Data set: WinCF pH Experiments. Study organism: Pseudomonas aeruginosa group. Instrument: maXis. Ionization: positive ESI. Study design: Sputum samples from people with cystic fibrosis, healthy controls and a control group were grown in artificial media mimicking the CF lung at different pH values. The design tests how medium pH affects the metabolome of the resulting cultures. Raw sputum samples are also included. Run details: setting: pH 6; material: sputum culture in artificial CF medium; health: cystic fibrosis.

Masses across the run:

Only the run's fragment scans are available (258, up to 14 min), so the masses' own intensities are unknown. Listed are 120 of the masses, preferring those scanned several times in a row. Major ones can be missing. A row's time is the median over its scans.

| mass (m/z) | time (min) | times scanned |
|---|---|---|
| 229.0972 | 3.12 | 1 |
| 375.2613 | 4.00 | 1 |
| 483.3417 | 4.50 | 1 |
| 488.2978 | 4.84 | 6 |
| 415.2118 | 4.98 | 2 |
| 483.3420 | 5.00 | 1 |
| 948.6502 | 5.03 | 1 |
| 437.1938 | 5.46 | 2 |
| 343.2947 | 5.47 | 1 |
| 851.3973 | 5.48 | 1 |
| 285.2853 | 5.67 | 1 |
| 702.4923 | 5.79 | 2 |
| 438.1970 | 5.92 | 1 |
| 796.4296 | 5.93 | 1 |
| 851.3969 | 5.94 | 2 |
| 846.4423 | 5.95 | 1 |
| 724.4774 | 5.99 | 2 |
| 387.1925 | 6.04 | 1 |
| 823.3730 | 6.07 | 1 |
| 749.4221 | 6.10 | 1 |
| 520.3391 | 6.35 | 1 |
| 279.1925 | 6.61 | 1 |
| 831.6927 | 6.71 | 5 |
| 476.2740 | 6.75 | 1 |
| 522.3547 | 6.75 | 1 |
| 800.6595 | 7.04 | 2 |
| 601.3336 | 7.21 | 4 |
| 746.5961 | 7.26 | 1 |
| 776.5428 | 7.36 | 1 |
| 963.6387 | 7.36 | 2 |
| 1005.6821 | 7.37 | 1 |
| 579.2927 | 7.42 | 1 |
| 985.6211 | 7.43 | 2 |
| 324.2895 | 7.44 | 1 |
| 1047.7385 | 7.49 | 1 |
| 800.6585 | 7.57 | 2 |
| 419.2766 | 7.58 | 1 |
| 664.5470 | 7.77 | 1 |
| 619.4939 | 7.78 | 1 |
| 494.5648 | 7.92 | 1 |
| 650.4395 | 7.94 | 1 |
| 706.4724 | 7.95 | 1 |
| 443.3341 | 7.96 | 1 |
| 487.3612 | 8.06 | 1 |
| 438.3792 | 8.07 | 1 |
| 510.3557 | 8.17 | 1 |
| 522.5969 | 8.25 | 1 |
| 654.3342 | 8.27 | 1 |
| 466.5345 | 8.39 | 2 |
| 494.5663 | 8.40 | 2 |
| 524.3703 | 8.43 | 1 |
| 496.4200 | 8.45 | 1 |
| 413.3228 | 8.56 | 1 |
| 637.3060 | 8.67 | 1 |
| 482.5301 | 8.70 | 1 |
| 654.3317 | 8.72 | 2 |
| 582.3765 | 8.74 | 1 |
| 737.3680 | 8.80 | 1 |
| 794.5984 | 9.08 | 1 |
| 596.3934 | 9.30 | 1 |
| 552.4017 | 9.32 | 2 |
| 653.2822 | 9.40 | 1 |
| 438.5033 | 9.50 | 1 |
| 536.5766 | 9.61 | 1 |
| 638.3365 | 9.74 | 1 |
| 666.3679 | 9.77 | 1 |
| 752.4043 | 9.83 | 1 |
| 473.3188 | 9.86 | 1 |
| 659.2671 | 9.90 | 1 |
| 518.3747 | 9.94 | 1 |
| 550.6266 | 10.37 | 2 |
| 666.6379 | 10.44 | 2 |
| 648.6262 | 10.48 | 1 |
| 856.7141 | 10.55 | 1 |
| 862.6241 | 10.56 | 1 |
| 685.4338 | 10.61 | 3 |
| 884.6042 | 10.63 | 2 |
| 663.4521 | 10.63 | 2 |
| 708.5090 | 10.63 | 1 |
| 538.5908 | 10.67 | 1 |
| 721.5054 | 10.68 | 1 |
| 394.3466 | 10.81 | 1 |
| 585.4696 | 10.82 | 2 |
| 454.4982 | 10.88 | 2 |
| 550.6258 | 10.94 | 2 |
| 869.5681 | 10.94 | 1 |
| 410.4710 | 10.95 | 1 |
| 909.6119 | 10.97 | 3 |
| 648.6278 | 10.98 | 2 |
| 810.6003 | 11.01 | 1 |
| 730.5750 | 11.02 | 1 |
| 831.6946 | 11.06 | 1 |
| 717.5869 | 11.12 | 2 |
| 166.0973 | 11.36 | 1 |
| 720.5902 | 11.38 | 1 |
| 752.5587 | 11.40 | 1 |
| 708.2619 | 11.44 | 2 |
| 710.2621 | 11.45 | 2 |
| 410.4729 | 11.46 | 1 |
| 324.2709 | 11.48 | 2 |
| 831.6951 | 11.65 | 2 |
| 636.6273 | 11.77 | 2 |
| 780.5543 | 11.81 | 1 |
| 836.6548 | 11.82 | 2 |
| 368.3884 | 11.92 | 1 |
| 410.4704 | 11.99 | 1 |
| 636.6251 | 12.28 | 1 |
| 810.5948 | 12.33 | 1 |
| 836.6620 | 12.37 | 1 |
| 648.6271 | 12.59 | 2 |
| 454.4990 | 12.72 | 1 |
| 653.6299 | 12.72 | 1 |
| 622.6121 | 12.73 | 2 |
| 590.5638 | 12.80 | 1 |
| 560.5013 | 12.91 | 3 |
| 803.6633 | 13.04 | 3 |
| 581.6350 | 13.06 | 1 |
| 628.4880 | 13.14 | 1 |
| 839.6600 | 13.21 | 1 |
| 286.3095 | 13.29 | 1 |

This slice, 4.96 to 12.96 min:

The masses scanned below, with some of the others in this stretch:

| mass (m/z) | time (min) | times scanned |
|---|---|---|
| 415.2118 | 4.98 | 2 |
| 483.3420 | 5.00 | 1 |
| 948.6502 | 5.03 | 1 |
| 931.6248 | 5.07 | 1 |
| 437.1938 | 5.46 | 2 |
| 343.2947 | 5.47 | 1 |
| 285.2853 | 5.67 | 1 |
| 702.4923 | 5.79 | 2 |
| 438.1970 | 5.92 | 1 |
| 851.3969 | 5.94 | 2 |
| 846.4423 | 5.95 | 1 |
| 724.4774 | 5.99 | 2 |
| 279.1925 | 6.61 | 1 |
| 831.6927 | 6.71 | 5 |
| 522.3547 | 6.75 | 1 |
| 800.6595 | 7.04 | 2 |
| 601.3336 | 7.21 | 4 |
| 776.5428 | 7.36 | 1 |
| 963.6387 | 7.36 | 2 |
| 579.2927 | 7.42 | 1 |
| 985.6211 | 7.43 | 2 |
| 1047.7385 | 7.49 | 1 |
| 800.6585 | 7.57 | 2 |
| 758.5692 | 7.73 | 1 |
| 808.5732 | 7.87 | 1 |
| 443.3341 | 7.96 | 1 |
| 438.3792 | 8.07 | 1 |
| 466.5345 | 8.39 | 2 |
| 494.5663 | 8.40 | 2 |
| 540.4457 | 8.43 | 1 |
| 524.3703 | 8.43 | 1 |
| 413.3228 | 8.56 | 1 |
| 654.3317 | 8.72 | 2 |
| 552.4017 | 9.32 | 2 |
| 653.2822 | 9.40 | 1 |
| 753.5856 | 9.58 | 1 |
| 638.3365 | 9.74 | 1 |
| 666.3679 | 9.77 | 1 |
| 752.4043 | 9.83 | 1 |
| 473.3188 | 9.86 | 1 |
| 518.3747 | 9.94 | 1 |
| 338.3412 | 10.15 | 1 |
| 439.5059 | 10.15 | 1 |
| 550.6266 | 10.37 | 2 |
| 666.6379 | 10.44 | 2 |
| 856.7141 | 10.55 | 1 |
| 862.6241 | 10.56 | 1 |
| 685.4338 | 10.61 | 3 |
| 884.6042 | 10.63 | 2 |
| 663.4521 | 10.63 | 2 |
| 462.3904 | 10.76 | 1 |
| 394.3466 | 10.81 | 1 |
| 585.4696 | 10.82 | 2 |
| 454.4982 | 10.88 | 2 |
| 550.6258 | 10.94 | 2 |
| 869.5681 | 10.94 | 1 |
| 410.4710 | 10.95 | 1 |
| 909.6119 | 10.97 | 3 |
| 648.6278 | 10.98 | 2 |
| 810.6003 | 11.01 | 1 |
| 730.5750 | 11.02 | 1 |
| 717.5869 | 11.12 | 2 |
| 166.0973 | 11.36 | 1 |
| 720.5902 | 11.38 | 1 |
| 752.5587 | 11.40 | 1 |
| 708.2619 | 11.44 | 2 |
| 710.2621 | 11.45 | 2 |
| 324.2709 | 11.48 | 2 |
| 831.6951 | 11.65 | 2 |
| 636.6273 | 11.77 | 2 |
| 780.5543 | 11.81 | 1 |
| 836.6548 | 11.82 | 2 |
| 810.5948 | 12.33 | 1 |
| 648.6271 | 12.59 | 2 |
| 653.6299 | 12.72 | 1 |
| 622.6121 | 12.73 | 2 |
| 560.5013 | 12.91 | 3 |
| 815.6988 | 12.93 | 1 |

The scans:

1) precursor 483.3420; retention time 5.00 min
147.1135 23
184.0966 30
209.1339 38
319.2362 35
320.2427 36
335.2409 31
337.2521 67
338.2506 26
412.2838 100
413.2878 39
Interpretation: Tentatively glycocholic acid, CC(CCC(=O)NCC(=O)O)C1CCC2C3C(O)CC4CC(O)CCC4(C)C3CC(O)C12C (C26H43NO6, [M+NH4]+). Estimated probability 0.61.
Structure candidates for C26H43NO6 [M+NH4]+, most likely first:
- glycocholic acid, CC(CCC(=O)NCC(=O)O)C1CCC2C3C(O)CC4CC(O)CCC4(C)C3CC(O)C12C, p=61%
- CC(CCC(=O)NCC(=O)O)C1CCC2C3(O)CCC4CC(O)CCC4(C)C3CC(O)C12C, p=12%
- CC(CCC(=O)NCC(=O)O)C1CCC2C3CC(O)C4CC(O)CCC4(C)C3CC(O)C12C, p=5%
- CC(CCC(=O)NCC(=O)O)C1CCC2C3CC(O)C4C(O)CCCC4(C)C3CC(O)C12C, p=4%
- not listed, p=18%
Peak assignments:
- m/z 147.1135 C6H15N2O2+
- m/z 184.0966 C9H14NO3+
- m/z 319.2362 C19H31N2O2+ (C7H16O4 lost)
- m/z 320.2427 C16H34NO5+ (C10H13NO lost)
- m/z 335.2409 C17H35O6+ (C9H12N2 lost)
- m/z 337.2521 C24H33O+
- m/z 412.2838 C26H38NO3+

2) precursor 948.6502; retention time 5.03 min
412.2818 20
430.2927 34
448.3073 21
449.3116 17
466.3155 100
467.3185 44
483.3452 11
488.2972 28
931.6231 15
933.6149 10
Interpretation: Ion formula C52H90N3O12+; adduct and structure open. Another ion of the same compound would help confirm this. Estimated probability 0.98.
Peak assignments:
- m/z 448.3073 C26H42NO5+
- m/z 449.3116 C23H45O8+
- m/z 466.3155 C26H44NO6+
- m/z 931.6231 C52H87N2O12+ (NH3 lost)

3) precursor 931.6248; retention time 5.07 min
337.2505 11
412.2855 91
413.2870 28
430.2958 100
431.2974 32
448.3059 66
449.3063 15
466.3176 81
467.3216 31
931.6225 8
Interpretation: Elutes with scan 1, and together they fit one molecule, C26H43NO6, as [M+NH4]+ there and [2M+H]+ here. That would make the ion C52H87N2O12+.
Peak assignments:
- m/z 337.2505 C24H33O+
- m/z 412.2855 C26H38NO3+
- m/z 430.2958 C26H40NO4+
- m/z 448.3059 C26H42NO5+
- m/z 466.3176 C26H44NO6+
- m/z 931.6225 C52H87N2O12+ precursor

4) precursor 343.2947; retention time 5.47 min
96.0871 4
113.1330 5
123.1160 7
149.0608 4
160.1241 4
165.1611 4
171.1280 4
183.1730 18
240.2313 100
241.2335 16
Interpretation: Ion formula C19H39N2O3+; adduct and structure open. Estimated probability 1.00. Likely class: Carboxylic acids and derivatives.
Peak assignments:
- m/z 113.1330 C8H17+
- m/z 123.1160 C9H15+
- m/z 183.1730 C12H23O+ (C7H16N2O2 lost)
- m/z 240.2313 C15H30NO+ (C4H9NO2 lost)

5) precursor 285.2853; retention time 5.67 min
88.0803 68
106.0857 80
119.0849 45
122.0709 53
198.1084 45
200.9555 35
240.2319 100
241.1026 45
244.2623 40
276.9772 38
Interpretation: Unknown.

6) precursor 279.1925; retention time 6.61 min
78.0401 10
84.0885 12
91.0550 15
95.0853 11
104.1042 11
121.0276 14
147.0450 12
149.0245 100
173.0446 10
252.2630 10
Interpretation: Low-mass fragments fit 95.0853 C7H11+.

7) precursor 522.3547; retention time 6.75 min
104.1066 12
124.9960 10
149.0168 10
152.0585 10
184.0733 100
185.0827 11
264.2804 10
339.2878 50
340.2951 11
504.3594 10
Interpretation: Fragments are those of a lysophosphatidylcholine. Mass fits LPC 18:1, C26H52NO7P, as [M+H]+.
Peak assignments:
- m/z 104.1066 C5H14NO+
- m/z 185.0827 C12H11NO+•
- m/z 339.2878 C21H39O3+ (C5H14NO4P lost)

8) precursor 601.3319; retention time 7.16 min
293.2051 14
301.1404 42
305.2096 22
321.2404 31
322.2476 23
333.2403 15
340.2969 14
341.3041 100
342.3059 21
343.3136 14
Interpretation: Tentative composition C27H54O12P+. This scan alone may not settle the call.

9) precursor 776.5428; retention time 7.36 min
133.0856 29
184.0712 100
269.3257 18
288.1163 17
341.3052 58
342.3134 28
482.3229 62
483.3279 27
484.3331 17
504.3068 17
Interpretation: Tentative composition C41H79NO10P+. Estimated probability 0.63.
Peak assignments:
- m/z 341.3052 C21H41O3+
- m/z 342.3134 C24H40N+
- m/z 482.3229 C23H49NO7P+
- m/z 484.3331 C27H49O5P+•
- m/z 504.3068 C25H47NO7P+

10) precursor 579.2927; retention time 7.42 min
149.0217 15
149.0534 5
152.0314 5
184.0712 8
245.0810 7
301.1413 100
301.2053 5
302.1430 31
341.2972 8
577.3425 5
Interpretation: Tentative composition C32H44NaO8+. Estimated probability 0.80.
Peak assignments:
- m/z 149.0217 C6H6NaO3+
- m/z 245.0810 C14H13O4+

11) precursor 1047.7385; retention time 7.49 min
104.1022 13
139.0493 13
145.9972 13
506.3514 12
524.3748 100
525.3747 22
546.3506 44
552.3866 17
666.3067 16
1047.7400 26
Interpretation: Tentative composition C52H109N2O14P2+. Another ion of the same compound would help confirm this. Some main peaks are unassigned, so the spectrum may be mixed.

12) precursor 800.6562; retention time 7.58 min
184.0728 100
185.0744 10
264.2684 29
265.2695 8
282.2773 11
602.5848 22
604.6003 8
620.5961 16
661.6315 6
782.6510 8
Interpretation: ether phosphatidylcholine; PC O-38:2; C46H90NO7P; [M+H]+.
Peak assignments:
- m/z 264.2684 C18H34N+
- m/z 282.2773 C18H36NO+
- m/z 602.5848 C40H76NO2+ (C6H15O5P lost)
- m/z 604.6003 C40H78NO2+ (C6H13O5P lost)
- m/z 620.5961 C40H78NO3+ (C6H13O4P lost)

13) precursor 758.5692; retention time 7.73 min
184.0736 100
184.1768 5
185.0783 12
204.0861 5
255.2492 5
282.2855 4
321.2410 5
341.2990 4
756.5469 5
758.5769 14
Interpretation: [M+H]+ of PC 34:2, C42H80NO8P (rule-based lipid annotation). Sum composition; the individual chains are not resolved.
Peak assignments:
- m/z 204.0861 C8H14NO5+
- m/z 321.2410 C20H33O3+
- m/z 758.5769 C42H81NO8P+ precursor

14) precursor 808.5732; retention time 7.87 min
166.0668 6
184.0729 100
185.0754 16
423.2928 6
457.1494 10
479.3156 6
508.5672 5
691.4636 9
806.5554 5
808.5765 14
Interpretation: Tentative composition C42H83NO11P+. Estimated probability 0.58.
Structure candidates for C42H82NO11P [M+H]+, most likely first:
- CCCCCCCCCCCCCCCC(=O)OCC(COP(=O)([O-])OCC[N+](C)(C)C)OC(=O)CCCCCCCC1OOC(CCCCCCCC)O1, p=47%
- not listed, p=53%
Peak assignments:
- m/z 423.2928 C21H43O8+
- m/z 479.3156 C24H48O7P+
- m/z 808.5765 C42H83NO11P+ precursor

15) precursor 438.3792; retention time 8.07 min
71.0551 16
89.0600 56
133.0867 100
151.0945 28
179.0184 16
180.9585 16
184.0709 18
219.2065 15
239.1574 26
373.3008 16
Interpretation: Low-mass fragments fit 133.0867 C6H13O3+, 89.0600 C4H9O2+.

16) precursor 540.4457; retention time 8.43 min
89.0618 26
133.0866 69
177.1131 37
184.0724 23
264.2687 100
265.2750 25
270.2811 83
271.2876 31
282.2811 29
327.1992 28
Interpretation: Tentative composition C28H62NO8+.

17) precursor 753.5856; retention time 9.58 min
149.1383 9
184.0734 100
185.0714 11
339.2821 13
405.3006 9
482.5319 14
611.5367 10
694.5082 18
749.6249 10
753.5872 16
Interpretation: Tentative composition C41H83N2NaO6P+. Another ion of the same compound would help confirm this. Estimated probability 0.68.
Peak assignments:
- m/z 482.5319 C32H68NO+
- m/z 753.5872 C41H83N2NaO6P+ precursor

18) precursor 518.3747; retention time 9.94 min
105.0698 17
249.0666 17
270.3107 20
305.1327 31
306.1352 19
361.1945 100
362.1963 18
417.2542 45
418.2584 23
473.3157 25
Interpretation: Mass differences fit C2H7N to 473.3157. Low-mass fragments fit 105.0698 C8H9+.

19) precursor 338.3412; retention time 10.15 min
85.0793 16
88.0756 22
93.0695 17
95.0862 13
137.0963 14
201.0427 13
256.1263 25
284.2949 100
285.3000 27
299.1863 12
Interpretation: Tentative composition C22H44NO+. Some main peaks are unassigned, so the spectrum may be mixed.

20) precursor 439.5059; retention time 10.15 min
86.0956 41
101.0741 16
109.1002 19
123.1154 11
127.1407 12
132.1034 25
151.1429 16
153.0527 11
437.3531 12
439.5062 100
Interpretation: Low-mass fragments fit 86.0956 C5H12N+.

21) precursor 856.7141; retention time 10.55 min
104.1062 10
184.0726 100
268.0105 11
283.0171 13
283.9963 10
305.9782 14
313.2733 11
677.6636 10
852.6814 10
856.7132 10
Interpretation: Lipid: PC O-42:2 (C50H98NO7P, [M+H]+).
Peak assignments:
- m/z 104.1062 C5H14NO+
- m/z 313.2733 C19H37O3+
- m/z 856.7132 C50H99NO7P+ precursor

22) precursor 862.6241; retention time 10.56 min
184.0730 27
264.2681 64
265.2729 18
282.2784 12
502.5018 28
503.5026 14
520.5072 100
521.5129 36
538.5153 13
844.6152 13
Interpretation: [M+H]+ of C46H87NO13. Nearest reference: Hex2Cer 18:1;O2/16:0; the fit is partial.
Peak assignments:
- m/z 264.2681 C18H34N+
- m/z 282.2784 C18H36NO+
- m/z 520.5072 C34H66NO2+
- m/z 538.5153 C34H68NO3+
- m/z 844.6152 C46H86NO12+ (H2O lost)

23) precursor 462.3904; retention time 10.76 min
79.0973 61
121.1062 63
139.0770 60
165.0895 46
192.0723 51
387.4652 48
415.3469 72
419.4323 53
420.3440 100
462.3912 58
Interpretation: Tentative composition C27H53NNaO3+. Another ion of the same compound would help confirm this. Some main peaks are unassigned, so the spectrum may be mixed.

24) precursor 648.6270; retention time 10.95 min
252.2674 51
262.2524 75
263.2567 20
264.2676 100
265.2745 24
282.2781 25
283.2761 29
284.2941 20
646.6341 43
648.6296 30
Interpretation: ceramide; Cer 42:2;O2; C42H81NO3; [M+H]+. Only the total of carbons and double bonds is known.
Peak assignments:
- m/z 252.2674 C17H34N+
- m/z 262.2524 C18H32N+
- m/z 264.2676 C18H34N+
- m/z 282.2781 C18H36NO+
- m/z 284.2941 C18H38NO+
- m/z 648.6296 C42H82NO3+ precursor

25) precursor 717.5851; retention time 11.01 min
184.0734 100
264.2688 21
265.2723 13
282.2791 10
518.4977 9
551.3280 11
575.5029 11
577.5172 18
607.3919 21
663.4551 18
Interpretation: A weak lead: SM 35:1;O2, C40H81N2O6P, [M+H]+. This scan alone may not settle the call. Estimated probability 0.68.
Peak assignments:
- m/z 264.2688 C18H34N+
- m/z 282.2791 C18H36NO+

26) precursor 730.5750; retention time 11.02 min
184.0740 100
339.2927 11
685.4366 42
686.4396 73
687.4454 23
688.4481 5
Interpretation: Tentative composition C41H81NO7P+. This scan alone may not settle the call. Some main peaks are unassigned, so the spectrum may be mixed.

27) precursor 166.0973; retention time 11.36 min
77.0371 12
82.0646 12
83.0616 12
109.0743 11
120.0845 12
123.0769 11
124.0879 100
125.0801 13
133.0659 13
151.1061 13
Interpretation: C8H12N3O+; most likely C8H11N3O as [M+H]+. No structure assigned.

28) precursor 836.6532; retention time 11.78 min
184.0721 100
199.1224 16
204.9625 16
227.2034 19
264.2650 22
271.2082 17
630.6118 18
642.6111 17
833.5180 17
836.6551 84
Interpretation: Tentative composition C49H91NO7P+. This scan alone may not settle the call.

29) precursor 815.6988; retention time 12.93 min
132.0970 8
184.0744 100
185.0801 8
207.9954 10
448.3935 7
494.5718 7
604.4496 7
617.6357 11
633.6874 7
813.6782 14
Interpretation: sphingomyelin; SM 42:1;O2; C47H95N2O6P; [M+H]+.
Peak assignments:
- m/z 617.6357 C41H81N2O+ (C6H15O5P lost)
- m/z 633.6874 C44H89O+ (C3H7N2O5P lost)

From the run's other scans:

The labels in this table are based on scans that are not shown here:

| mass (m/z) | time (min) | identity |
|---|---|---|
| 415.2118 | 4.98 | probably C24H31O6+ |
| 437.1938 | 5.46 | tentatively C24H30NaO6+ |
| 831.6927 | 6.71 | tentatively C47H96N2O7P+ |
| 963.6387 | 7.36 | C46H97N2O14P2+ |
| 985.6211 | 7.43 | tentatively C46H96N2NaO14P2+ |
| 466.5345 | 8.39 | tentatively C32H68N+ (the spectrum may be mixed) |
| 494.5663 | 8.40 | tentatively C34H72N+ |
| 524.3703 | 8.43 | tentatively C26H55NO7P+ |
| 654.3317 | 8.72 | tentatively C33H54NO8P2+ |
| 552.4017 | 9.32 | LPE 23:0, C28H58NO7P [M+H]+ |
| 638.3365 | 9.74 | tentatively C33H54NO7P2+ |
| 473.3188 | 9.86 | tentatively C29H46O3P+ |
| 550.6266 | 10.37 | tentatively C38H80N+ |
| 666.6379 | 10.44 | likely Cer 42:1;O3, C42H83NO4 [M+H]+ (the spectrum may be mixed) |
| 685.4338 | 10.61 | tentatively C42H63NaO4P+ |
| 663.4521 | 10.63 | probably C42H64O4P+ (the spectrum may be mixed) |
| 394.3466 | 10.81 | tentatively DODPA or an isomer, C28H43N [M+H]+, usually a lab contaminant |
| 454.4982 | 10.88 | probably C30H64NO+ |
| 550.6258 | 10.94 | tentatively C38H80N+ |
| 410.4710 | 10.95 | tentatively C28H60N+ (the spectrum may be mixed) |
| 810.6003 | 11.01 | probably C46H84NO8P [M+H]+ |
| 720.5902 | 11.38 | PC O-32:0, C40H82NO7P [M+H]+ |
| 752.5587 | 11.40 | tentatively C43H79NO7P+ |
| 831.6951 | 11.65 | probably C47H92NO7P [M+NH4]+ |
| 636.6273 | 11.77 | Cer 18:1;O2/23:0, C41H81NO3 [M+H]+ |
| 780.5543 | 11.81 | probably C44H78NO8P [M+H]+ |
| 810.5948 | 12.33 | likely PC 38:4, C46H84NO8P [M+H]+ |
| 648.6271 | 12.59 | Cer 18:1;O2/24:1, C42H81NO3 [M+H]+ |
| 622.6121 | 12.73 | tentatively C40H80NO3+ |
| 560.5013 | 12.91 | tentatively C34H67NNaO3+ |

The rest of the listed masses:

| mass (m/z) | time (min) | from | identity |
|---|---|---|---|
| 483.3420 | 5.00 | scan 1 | tentatively glycocholic acid, C26H43NO6 [M+NH4]+ |
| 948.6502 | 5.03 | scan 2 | probably C52H90N3O12+ |
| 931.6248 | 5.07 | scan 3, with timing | probably [2M+H]+ of the molecule that gives 483.3420 (tentatively glycocholic acid) |
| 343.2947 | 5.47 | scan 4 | C19H39N2O3+ |
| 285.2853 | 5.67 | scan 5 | no label |
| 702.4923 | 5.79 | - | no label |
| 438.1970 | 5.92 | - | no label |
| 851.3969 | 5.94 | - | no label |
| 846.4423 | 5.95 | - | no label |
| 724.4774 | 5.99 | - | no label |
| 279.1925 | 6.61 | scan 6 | no label |
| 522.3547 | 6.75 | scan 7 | LPC 18:1, C26H52NO7P [M+H]+ |
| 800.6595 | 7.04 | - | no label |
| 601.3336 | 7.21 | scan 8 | tentatively C27H54O12P+ |
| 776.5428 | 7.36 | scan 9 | tentatively C41H79NO10P+ |
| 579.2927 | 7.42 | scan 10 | tentatively C32H44NaO8+ |
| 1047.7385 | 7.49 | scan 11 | tentatively C52H109N2O14P2+ (the spectrum may be mixed) |
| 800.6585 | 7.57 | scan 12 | PC O-38:2, C46H90NO7P [M+H]+ |
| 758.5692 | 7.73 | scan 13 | PC 34:2, C42H80NO8P [M+H]+ |
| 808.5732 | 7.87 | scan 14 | tentatively C42H83NO11P+ |
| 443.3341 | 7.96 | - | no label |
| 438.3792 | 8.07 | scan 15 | no label |
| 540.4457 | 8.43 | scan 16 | tentatively C28H62NO8+ |
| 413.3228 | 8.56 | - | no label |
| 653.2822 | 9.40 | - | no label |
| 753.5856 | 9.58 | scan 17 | tentatively C41H83N2NaO6P+ |
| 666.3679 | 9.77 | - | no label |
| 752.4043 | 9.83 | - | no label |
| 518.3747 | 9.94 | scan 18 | no label |
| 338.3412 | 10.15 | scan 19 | tentatively C22H44NO+ (the spectrum may be mixed) |
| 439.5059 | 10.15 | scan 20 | no label |
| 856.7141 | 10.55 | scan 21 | PC O-42:2, C50H98NO7P [M+H]+ |
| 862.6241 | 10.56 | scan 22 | tentatively Hex2Cer 18:1;O2/16:0 or an isomer, C46H87NO13 [M+H]+ |
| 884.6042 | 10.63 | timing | probably [M+Na]+ of the molecule that gives 862.6241 (tentatively Hex2Cer 18:1;O2/16:0 or an isomer) |
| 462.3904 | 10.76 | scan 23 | tentatively C27H53NNaO3+ (the spectrum may be mixed) |
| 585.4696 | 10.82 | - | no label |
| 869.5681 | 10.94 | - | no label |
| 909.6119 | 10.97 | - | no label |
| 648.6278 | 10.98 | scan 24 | Cer 42:2;O2, C42H81NO3 [M+H]+ |
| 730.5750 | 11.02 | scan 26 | tentatively C41H81NO7P+ (the spectrum may be mixed) |
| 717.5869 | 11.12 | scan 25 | tentatively SM 35:1;O2, C40H81N2O6P [M+H]+ |
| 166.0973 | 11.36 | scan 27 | probably C8H11N3O [M+H]+ |
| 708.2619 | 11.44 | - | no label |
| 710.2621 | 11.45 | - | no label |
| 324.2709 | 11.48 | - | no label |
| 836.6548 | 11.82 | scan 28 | tentatively C49H91NO7P+ |
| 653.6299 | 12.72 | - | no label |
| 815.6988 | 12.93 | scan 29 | SM 42:1;O2, C47H95N2O6P [M+H]+ |

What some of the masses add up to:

- At 5.00 min, 2 masses probably come from one molecule, tentatively glycocholic acid (C26H43NO6): 483.3420 [M+NH4]+ and 931.6248 [2M+H]+.
- At 10.56 min, 2 masses probably come from one molecule, tentatively Hex2Cer 18:1;O2/16:0 or an isomer (C46H87NO13): 862.6241 [M+H]+ and 884.6042 [M+Na]+.